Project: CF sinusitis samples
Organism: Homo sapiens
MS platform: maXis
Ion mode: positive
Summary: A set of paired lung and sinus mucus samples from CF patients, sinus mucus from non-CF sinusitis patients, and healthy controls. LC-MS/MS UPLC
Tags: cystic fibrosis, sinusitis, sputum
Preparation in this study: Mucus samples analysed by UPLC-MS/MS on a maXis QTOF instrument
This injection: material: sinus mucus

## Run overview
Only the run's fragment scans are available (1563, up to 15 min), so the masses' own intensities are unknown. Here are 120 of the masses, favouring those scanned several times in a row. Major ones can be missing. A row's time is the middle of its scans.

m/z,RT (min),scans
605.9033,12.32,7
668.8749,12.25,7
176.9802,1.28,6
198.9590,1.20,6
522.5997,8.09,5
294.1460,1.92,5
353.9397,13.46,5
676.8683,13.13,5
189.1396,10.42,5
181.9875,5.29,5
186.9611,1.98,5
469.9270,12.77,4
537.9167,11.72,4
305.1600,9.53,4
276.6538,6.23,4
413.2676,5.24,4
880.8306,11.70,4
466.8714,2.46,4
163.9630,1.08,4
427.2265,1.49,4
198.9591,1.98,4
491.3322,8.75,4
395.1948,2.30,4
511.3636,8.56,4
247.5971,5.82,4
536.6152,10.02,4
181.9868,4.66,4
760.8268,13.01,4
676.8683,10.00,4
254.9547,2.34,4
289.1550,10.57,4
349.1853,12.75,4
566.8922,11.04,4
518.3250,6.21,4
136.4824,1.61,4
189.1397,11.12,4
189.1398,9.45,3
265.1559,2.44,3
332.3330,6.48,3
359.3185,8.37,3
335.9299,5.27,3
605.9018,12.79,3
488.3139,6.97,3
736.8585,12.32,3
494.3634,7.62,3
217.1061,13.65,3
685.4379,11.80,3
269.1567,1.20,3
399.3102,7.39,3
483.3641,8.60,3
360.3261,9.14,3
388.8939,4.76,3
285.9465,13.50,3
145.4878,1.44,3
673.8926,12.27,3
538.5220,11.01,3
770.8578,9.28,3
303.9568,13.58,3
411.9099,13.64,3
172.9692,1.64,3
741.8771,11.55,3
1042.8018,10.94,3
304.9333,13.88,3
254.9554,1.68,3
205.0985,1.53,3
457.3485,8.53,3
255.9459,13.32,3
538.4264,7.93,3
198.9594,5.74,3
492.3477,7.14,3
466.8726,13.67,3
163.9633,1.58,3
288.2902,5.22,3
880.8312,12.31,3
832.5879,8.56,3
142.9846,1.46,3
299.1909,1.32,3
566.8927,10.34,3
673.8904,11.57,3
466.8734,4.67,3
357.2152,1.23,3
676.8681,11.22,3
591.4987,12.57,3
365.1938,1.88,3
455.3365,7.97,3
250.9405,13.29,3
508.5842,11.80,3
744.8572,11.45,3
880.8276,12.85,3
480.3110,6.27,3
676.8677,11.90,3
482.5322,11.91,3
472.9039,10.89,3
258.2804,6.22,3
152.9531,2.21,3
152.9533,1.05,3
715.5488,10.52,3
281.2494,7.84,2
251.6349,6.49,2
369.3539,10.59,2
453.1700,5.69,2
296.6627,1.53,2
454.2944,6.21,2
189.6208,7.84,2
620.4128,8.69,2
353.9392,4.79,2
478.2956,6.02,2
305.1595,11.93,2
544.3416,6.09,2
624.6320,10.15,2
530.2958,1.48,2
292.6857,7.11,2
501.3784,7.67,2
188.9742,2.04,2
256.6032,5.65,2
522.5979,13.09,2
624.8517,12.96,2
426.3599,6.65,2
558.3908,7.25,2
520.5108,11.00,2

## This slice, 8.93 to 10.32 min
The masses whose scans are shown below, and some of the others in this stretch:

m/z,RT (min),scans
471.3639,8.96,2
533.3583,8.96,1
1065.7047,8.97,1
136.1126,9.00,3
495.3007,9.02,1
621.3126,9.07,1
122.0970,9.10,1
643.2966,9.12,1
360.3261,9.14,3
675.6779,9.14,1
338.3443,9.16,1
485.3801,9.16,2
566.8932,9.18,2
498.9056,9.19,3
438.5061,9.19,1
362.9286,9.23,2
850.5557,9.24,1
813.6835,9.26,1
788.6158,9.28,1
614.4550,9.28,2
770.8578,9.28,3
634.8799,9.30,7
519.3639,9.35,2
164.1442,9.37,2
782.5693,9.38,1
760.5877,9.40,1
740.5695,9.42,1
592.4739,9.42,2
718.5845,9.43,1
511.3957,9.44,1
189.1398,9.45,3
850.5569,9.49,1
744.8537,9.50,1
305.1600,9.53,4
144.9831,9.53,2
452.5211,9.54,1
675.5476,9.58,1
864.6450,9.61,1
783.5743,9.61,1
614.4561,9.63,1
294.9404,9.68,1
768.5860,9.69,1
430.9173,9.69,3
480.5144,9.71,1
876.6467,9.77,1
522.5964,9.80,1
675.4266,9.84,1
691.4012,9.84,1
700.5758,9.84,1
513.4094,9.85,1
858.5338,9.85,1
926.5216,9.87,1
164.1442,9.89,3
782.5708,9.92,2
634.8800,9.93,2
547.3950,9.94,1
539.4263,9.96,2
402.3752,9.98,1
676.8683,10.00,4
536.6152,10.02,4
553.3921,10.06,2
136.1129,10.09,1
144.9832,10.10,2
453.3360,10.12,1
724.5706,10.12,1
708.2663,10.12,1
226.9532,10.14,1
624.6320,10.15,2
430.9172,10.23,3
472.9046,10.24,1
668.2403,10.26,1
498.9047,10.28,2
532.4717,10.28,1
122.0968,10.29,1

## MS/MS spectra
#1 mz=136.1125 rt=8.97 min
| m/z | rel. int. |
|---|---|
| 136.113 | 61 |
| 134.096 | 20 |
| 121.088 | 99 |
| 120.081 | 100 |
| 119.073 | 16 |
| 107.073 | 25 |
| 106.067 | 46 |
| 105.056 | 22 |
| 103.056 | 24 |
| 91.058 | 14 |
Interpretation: The ion is C9H14N+. A better scan would help confirm this.

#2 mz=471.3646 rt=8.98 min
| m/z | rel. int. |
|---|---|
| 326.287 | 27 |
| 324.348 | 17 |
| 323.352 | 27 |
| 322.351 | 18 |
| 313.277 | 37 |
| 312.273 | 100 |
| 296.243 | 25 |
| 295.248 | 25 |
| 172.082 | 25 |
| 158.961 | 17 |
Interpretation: Ranked ion formulas (unconfirmed): C26H51N2O3S+, score 0.14. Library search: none.

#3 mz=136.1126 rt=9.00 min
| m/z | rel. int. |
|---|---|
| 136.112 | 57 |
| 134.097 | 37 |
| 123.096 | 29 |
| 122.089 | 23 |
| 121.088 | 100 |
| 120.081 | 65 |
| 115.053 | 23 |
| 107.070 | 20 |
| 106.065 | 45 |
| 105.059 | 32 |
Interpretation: The ion is C9H14N+. A better scan would help confirm this. Estimated probability 0.96.
Fragment ions: 106.065: C7H8N+ (loss of C2H6); 120.081: C8H10N+ (loss of CH4); 121.088: C8H11N+•; 136.112: C9H14N+ (precursor)

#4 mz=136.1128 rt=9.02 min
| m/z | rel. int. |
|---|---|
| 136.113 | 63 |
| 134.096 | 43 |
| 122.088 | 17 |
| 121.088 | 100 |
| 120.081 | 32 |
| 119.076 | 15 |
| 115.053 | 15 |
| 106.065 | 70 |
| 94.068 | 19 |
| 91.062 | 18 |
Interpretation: The ion is C9H14N+. A better scan would help confirm this.

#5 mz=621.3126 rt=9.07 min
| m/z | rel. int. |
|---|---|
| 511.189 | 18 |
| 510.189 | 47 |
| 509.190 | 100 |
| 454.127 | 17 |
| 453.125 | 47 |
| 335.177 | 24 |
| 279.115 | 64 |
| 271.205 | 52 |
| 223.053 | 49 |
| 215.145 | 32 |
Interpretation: Tentatively CC(C)(C)c1ccc(OP2OCC3(CO2)COP(=O)(Oc2ccc(C(C)(C)C)cc2C(C)(C)C)OC3)c(C(C)(C)C)c1 or a related isomer (C33H50O7P2, [M+H]+). Estimated probability 0.50.
Candidates for C33H50O7P2 [M+H]+, with the chance of each: CC(C)(C)c1ccc(OP2OCC3(CO2)COP(=O)(Oc2ccc(C(C)(C)C)cc2C(C)(C)C)OC3)c(C(C)(C)C)c1: 13%; not listed: 87%
Fragment ions: 215.145: C15H19O+; 223.053: C11H12O3P+; 279.115: C15H20O3P+; 335.177: C12H33O6P2+; 453.125: C21H27O7P2+ (loss of C12H24); 509.190: C25H35O7P2+ (loss of C8H16)

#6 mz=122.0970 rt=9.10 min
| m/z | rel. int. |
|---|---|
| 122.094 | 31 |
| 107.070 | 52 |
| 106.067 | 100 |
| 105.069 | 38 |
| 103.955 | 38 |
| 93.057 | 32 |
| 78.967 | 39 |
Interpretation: The ion is C8H12N+. A better scan would help confirm this. Some main peaks are unassigned, so the spectrum may be mixed.

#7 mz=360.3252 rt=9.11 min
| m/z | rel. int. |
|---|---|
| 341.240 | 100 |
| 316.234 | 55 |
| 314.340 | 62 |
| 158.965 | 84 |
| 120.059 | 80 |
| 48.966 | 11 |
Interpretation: Ion formula probably C22H43NNaO+. This ion alone may not settle the call. Some main peaks are unassigned, so the spectrum may be mixed.

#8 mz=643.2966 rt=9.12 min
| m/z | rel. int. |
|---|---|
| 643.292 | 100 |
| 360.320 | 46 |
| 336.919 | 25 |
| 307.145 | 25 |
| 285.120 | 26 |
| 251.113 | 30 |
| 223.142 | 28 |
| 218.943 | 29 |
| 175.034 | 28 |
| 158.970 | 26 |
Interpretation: Appears at about the same time as scan 5, and together they fit one molecule, C33H50O7P2, as [M+H]+ there and [M+Na]+ here. That would make the ion C33H50NaO7P2+.

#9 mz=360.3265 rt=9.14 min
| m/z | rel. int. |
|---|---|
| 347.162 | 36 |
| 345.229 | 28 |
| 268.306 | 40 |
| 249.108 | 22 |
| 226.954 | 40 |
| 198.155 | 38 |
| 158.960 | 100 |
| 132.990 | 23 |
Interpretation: The ion is C22H43NNaO+. This ion alone may not settle the call. Some main peaks are unassigned, so the spectrum may be mixed.

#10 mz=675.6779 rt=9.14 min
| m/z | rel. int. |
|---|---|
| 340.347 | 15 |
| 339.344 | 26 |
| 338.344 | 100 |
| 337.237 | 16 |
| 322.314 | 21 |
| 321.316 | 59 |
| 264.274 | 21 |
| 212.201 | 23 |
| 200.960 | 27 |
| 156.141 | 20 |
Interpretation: Ion formula probably C44H87N2O2+. A better scan would help confirm this.

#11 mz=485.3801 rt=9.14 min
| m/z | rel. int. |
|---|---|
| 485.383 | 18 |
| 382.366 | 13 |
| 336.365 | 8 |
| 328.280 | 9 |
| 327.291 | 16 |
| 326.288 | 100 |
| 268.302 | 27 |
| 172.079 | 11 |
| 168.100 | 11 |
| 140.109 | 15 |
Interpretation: Ion C27H53N2O3S+, likely [M+H]+ of C27H52N2O3S; structure open. Estimated probability 0.88. Class: Carboxylic acids and derivatives. A better scan would help confirm this.
Fragment ions: 268.302: C18H38N+; 326.288: C20H40NS+ (loss of C7H13NO3); 336.365: C23H46N+ (loss of C4H7NO3S); 485.383: C27H53N2O3S+ (precursor)

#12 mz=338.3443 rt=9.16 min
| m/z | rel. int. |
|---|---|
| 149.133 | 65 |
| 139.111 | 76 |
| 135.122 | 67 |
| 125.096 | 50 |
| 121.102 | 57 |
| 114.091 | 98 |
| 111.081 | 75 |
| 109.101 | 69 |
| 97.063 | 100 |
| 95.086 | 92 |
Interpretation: The ion is C22H44NO+.

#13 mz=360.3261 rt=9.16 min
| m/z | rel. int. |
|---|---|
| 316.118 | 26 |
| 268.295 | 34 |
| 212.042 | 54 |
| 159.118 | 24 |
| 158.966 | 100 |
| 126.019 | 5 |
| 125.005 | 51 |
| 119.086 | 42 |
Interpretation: The ion is C22H43NNaO+. This ion alone may not settle the call. Some main peaks are unassigned, so the spectrum may be mixed.

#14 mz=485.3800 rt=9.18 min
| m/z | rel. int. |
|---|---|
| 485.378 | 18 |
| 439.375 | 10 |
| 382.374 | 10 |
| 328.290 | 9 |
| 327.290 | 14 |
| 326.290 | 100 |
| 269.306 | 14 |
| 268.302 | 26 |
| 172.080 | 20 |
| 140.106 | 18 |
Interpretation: Ion C27H53N2O3S+, likely [M+H]+ of C27H52N2O3S; structure open. Estimated probability 0.90.
Fragment ions: 172.080: C8H14NOS+; 268.302: C18H38N+; 326.290: C20H40NS+ (loss of C7H13NO3); 327.290: C20H39O3+ (loss of C7H14N2S); 439.375: C26H51N2OS+ (loss of CH2O2); 485.378: C27H53N2O3S+ (precursor)

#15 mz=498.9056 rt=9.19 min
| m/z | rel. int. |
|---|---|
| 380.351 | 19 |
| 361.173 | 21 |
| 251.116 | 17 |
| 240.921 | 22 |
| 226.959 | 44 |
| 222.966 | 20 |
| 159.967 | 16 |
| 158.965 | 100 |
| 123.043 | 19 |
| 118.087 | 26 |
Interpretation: Reads as salt cluster ion. A better scan would help confirm this. Estimated probability 0.77.

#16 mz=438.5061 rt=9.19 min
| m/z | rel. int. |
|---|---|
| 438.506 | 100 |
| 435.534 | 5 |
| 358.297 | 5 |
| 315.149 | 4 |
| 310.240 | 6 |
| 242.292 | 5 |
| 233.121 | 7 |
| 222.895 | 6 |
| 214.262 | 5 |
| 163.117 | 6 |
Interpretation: Ion formula probably C30H64N+. A better scan would help confirm this.

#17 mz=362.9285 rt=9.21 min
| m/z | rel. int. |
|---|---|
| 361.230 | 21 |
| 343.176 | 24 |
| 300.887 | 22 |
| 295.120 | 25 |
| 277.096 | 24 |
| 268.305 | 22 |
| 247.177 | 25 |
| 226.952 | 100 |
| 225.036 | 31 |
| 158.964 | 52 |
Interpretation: Reads as salt cluster ion. A better scan would help confirm this. Estimated probability 0.77.

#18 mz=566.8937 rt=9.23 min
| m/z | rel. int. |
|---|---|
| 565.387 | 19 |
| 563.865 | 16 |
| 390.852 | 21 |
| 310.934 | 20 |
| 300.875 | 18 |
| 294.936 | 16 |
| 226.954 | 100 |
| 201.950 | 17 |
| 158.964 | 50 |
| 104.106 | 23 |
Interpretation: Reads as inorganic or metal-containing ion. Estimated probability 0.65.

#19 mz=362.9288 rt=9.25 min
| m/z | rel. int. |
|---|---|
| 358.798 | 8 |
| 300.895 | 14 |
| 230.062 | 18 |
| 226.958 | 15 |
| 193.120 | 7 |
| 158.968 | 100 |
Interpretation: Reads as salt cluster ion. Estimated probability 0.80.

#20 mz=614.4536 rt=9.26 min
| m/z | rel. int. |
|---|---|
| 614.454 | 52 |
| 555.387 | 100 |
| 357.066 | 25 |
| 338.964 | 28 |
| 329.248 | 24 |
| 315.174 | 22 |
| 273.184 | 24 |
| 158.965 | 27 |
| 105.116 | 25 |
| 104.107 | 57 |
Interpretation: No formula scored well. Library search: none.

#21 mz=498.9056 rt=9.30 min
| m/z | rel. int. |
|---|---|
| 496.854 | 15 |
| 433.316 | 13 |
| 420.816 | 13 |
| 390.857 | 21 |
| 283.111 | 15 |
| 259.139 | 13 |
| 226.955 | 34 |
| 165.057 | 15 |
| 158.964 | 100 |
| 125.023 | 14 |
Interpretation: Reads as salt cluster ion. A better scan would help confirm this. Estimated probability 0.76.

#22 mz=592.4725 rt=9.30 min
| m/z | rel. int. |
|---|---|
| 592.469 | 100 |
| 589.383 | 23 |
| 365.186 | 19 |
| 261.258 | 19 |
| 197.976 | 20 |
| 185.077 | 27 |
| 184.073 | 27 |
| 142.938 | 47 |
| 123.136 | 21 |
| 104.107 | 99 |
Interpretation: Ion formula probably C32H67NO6P+. A better scan would help confirm this. Some main peaks are unassigned, so the spectrum may be mixed.

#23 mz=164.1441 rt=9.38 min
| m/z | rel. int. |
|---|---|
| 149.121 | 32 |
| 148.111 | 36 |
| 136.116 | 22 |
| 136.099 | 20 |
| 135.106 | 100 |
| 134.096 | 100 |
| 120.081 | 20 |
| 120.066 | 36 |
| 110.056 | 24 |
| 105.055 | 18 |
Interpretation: Ion C11H18N+, likely [M+H]+ of C11H17N; structure open.

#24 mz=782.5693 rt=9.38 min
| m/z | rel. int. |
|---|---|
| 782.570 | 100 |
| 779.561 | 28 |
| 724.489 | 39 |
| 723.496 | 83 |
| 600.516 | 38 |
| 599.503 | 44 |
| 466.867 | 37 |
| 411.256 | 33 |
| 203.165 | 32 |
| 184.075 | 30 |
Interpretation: Ion formula probably C42H82NNaO8P+. A better scan would help confirm this. Estimated probability 0.65.
Fragment ions: 203.165: C11H23O3+; 411.256: C26H35O4+; 599.503: C37H68NaO4+ (loss of C5H14NO4P); 723.496: C39H73NaO8P+ (loss of C3H9N); 724.489: C38H72NNaO8P+ (loss of C4H10); 782.570: C42H82NNaO8P+ (precursor)

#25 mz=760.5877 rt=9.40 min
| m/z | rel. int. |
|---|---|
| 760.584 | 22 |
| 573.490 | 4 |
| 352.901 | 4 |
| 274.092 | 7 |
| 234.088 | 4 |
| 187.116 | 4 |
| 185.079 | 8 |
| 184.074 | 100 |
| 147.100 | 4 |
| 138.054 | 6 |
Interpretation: phosphatidylcholine; PC 34:1; C42H82NO8P; [M+H]+.
Fragment ions: 184.074: C5H15NO4P+; 760.584: C42H83NO8P+ (precursor)

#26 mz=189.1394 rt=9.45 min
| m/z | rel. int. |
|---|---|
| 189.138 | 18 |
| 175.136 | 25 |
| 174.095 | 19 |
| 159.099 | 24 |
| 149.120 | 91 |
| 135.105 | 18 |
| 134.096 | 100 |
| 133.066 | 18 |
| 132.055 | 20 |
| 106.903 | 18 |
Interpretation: The ion is C12H17N2+. A better scan would help confirm this.

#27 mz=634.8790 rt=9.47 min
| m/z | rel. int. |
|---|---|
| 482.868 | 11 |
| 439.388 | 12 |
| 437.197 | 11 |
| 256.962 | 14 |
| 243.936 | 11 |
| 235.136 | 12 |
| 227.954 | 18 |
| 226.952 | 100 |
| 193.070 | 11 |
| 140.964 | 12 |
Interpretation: Reads as salt cluster ion. A better scan would help confirm this. Estimated probability 0.78.

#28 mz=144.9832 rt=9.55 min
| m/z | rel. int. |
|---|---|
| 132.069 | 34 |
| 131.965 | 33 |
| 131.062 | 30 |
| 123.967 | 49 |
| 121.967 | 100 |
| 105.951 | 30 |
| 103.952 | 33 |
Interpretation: Reads as inorganic or metal-containing ion. Estimated probability 0.80.

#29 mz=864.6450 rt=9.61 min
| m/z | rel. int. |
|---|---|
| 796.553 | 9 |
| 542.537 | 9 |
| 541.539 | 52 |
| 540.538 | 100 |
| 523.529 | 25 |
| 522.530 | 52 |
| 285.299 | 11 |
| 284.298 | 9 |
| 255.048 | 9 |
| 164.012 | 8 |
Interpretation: Ion C46H90NO13+, likely [M+H]+ of C46H89NO13; structure open. Estimated probability 0.80.
Fragment ions: 522.530: C34H68NO2+; 540.538: C34H70NO3+

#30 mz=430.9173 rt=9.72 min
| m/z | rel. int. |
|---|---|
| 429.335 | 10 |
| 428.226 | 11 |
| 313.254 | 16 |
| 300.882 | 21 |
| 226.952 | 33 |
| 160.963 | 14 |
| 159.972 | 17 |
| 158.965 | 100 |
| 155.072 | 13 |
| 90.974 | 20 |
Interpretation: Reads as salt cluster ion. A better scan would help confirm this. Estimated probability 0.78.

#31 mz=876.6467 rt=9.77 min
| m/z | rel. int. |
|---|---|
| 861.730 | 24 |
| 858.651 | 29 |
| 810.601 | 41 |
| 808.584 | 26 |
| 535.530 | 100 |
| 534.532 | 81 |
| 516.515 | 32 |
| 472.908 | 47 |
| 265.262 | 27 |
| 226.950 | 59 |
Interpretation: Ion formula probably C47H90NO13+. Some main peaks are unassigned, so the spectrum may be mixed.

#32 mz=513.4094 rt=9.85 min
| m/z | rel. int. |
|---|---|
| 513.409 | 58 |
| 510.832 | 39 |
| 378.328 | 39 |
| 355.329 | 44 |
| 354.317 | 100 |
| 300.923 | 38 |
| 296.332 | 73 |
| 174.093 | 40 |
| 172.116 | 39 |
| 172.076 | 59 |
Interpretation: Ranked ion formulas (unconfirmed): C32H53N2O3+, score 0.11. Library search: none.

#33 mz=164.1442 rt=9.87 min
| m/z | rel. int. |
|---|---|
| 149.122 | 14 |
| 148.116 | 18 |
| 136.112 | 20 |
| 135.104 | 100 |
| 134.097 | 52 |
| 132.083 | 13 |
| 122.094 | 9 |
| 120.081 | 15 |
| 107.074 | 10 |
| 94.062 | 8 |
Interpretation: Ion C11H18N+, likely [M+H]+ of C11H17N; structure open. Estimated probability 0.97.
Fragment ions: 120.081: C8H10N+ (loss of C3H8); 134.097: C9H12N+ (loss of C2H6); 135.104: C9H13N+•; 136.112: C9H14N+ (loss of C2H4); 149.122: C10H15N+•

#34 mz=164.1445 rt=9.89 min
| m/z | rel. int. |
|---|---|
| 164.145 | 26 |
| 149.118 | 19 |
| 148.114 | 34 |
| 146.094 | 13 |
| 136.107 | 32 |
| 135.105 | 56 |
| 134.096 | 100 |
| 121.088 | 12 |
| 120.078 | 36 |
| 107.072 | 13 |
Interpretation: The ion is C11H18N+. A better scan would help confirm this.

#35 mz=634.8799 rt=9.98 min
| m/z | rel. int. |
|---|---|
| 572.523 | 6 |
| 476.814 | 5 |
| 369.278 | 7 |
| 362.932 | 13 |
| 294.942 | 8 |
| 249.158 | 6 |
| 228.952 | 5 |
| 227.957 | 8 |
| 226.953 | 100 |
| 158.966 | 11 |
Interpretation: Reads as salt cluster ion. Estimated probability 0.65.

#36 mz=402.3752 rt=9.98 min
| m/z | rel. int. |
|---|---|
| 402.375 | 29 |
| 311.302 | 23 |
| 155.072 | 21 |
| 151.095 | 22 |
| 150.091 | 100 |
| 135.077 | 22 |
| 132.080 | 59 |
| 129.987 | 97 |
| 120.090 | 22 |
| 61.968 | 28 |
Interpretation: Ion formula probably C27H48NO+. A better scan would help confirm this. Some main peaks are unassigned, so the spectrum may be mixed.

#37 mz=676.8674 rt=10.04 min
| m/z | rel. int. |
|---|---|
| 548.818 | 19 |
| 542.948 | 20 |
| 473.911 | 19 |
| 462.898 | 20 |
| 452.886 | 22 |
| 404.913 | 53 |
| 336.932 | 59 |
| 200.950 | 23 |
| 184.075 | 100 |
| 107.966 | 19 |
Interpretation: Reads as inorganic or metal-containing ion. Estimated probability 0.65.

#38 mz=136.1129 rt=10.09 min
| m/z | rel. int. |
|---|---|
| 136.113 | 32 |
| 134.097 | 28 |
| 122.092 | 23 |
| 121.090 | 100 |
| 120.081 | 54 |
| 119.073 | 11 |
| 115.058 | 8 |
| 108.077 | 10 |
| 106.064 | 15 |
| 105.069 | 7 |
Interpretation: Ion formula probably C9H14N+. This spectrum alone may not be enough to confirm it. Estimated probability 0.84.
Fragment ions: 105.069: C8H9+ (loss of CH5N); 120.081: C8H10N+ (loss of CH4); 121.090: C8H11N+•; 136.113: C9H14N+ (precursor)

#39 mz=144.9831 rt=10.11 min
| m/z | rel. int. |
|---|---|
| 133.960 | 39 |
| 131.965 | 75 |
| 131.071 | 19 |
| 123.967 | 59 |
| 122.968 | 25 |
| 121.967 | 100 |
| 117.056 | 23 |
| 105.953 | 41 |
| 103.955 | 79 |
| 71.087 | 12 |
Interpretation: Reads as inorganic or metal-containing ion. Estimated probability 0.80.

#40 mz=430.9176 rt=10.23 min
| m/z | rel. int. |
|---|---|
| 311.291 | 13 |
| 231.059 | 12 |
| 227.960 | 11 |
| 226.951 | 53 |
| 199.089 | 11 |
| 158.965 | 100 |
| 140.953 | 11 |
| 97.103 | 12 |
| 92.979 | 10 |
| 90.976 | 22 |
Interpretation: Reads as salt cluster ion. A better scan would help confirm this. Estimated probability 0.78.

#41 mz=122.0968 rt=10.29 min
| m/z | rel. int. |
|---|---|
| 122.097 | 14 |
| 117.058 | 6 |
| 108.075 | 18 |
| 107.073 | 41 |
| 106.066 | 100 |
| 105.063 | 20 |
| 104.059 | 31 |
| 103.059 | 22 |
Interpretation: Tentatively N,N-Dimethylaniline, CN(C)c1ccccc1 (C8H11N, [M+H]+). Estimated probability 0.55. Class: Pyridines and derivatives. A better scan would help confirm this.
Candidates for C8H11N [M+H]+, with the chance of each: N,N-Dimethylaniline, CN(C)c1ccccc1: 55%; 2,4,6-Trimethylpyridine, Cc1cc(C)nc(C)c1: 5%; not listed: 40%
Fragment ions: 106.066: C7H8N+ (loss of CH4); 107.073: C7H9N+•; 122.097: C8H12N+ (precursor)

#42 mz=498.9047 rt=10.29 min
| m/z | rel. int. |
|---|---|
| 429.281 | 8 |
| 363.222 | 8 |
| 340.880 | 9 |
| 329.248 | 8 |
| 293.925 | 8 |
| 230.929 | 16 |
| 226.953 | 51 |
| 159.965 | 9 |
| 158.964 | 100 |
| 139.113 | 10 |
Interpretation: Reads as salt cluster ion. A better scan would help confirm this. Estimated probability 0.78.

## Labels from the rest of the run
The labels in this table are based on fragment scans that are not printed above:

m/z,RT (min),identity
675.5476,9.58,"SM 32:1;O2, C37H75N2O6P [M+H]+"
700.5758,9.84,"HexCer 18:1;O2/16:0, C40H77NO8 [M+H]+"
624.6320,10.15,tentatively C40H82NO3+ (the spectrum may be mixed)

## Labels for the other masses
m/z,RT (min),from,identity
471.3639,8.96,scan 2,not assigned
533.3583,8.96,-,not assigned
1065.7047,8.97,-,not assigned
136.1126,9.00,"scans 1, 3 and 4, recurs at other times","probably C9H14N+ (perhaps background, or a peak's tail)"
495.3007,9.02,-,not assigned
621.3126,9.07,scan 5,"tentatively CC(C)(C)c1ccc(OP2OCC3(CO2)COP(=O)(Oc2ccc(C(C)(C)C)cc2C(C)(C)C)OC3)c(C(C)(C)C)c1 or an isomer, C33H50O7P2 [M+H]+, usually a lab contaminant"
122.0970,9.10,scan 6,probably C8H12N+ (the spectrum may be mixed)
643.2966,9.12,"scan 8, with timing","probably [M+Na]+ of the molecule that gives 621.3126 (C33H50O7P2), usually a lab contaminant"
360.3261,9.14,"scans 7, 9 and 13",tentatively C22H43NNaO+ (the spectrum may be mixed)
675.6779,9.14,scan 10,tentatively C44H87N2O2+
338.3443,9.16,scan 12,probably C22H44NO+
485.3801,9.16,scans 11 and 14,probably C27H52N2O3S [M+H]+
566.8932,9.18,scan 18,probably an inorganic or metal-containing ion
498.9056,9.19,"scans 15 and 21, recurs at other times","probably a salt cluster ion (perhaps background, or a peak's tail)"
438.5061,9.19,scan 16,tentatively C30H64N+
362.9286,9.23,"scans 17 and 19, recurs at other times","probably a salt cluster ion (perhaps background, or a peak's tail)"
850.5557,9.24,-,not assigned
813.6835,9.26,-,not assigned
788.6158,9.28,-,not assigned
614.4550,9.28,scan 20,not assigned
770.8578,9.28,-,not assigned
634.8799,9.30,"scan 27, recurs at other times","probably a salt cluster ion (perhaps background, or a peak's tail)"
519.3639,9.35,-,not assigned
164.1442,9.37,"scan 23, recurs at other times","probably C11H17N [M+H]+ (perhaps background, or a peak's tail)"
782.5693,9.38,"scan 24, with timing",probably [M+Na]+ of the molecule that gives 760.5877 (PC 34:1)
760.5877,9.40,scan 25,"PC 34:1, C42H82NO8P [M+H]+"
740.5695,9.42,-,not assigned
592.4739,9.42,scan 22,tentatively C32H67NO6P+ (the spectrum may be mixed)
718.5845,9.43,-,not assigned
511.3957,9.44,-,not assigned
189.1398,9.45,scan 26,probably C12H17N2+
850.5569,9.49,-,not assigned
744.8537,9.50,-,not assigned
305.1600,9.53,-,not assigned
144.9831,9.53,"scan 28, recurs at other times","probably an inorganic or metal-containing ion (perhaps background, or a peak's tail)"
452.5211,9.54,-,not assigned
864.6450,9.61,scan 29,probably C46H89NO13 [M+H]+
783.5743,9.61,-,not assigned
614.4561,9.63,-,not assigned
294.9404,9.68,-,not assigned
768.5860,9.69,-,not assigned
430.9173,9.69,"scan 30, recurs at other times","probably a salt cluster ion (perhaps background, or a peak's tail)"
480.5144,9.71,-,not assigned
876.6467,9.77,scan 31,tentatively C47H90NO13+ (the spectrum may be mixed)
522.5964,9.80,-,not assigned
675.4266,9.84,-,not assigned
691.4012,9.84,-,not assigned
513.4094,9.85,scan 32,not assigned
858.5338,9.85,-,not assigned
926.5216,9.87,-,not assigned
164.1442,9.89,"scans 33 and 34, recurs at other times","probably C11H17N [M+H]+ (perhaps background, or a peak's tail)"
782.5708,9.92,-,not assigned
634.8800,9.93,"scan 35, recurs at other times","probably a salt cluster ion (perhaps background, or a peak's tail)"
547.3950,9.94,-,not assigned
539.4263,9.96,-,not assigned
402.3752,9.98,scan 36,tentatively C27H48NO+ (the spectrum may be mixed)
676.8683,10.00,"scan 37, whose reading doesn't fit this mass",not assigned
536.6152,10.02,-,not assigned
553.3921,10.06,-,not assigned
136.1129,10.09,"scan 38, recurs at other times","tentatively C9H14N+ (perhaps background, or a peak's tail)"
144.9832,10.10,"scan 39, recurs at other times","probably an inorganic or metal-containing ion (perhaps background, or a peak's tail)"
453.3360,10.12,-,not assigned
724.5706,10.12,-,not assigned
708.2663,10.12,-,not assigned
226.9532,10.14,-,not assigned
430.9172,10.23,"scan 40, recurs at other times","probably a salt cluster ion (perhaps background, or a peak's tail)"
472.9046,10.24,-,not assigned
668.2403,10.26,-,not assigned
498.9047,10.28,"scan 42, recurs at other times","probably a salt cluster ion (perhaps background, or a peak's tail)"
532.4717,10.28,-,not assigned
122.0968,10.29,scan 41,"tentatively N,N-Dimethylaniline, C8H11N [M+H]+, usually a lab contaminant"

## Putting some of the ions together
- At 9.07 min, 2 masses probably come from one molecule, tentatively CC(C)(C)c1ccc(OP2OCC3(CO2)COP(=O)(Oc2ccc(C(C)(C)C)cc2C(C)(C)C)OC3)c(C(C)(C)C)c1 or an isomer (C33H50O7P2), usually a lab contaminant: 621.3126 [M+H]+ and 643.2966 [M+Na]+.
- At 9.40 min, 2 masses probably come from one molecule, PC 34:1 (C42H82NO8P): 760.5877 [M+H]+ and 782.5693 [M+Na]+.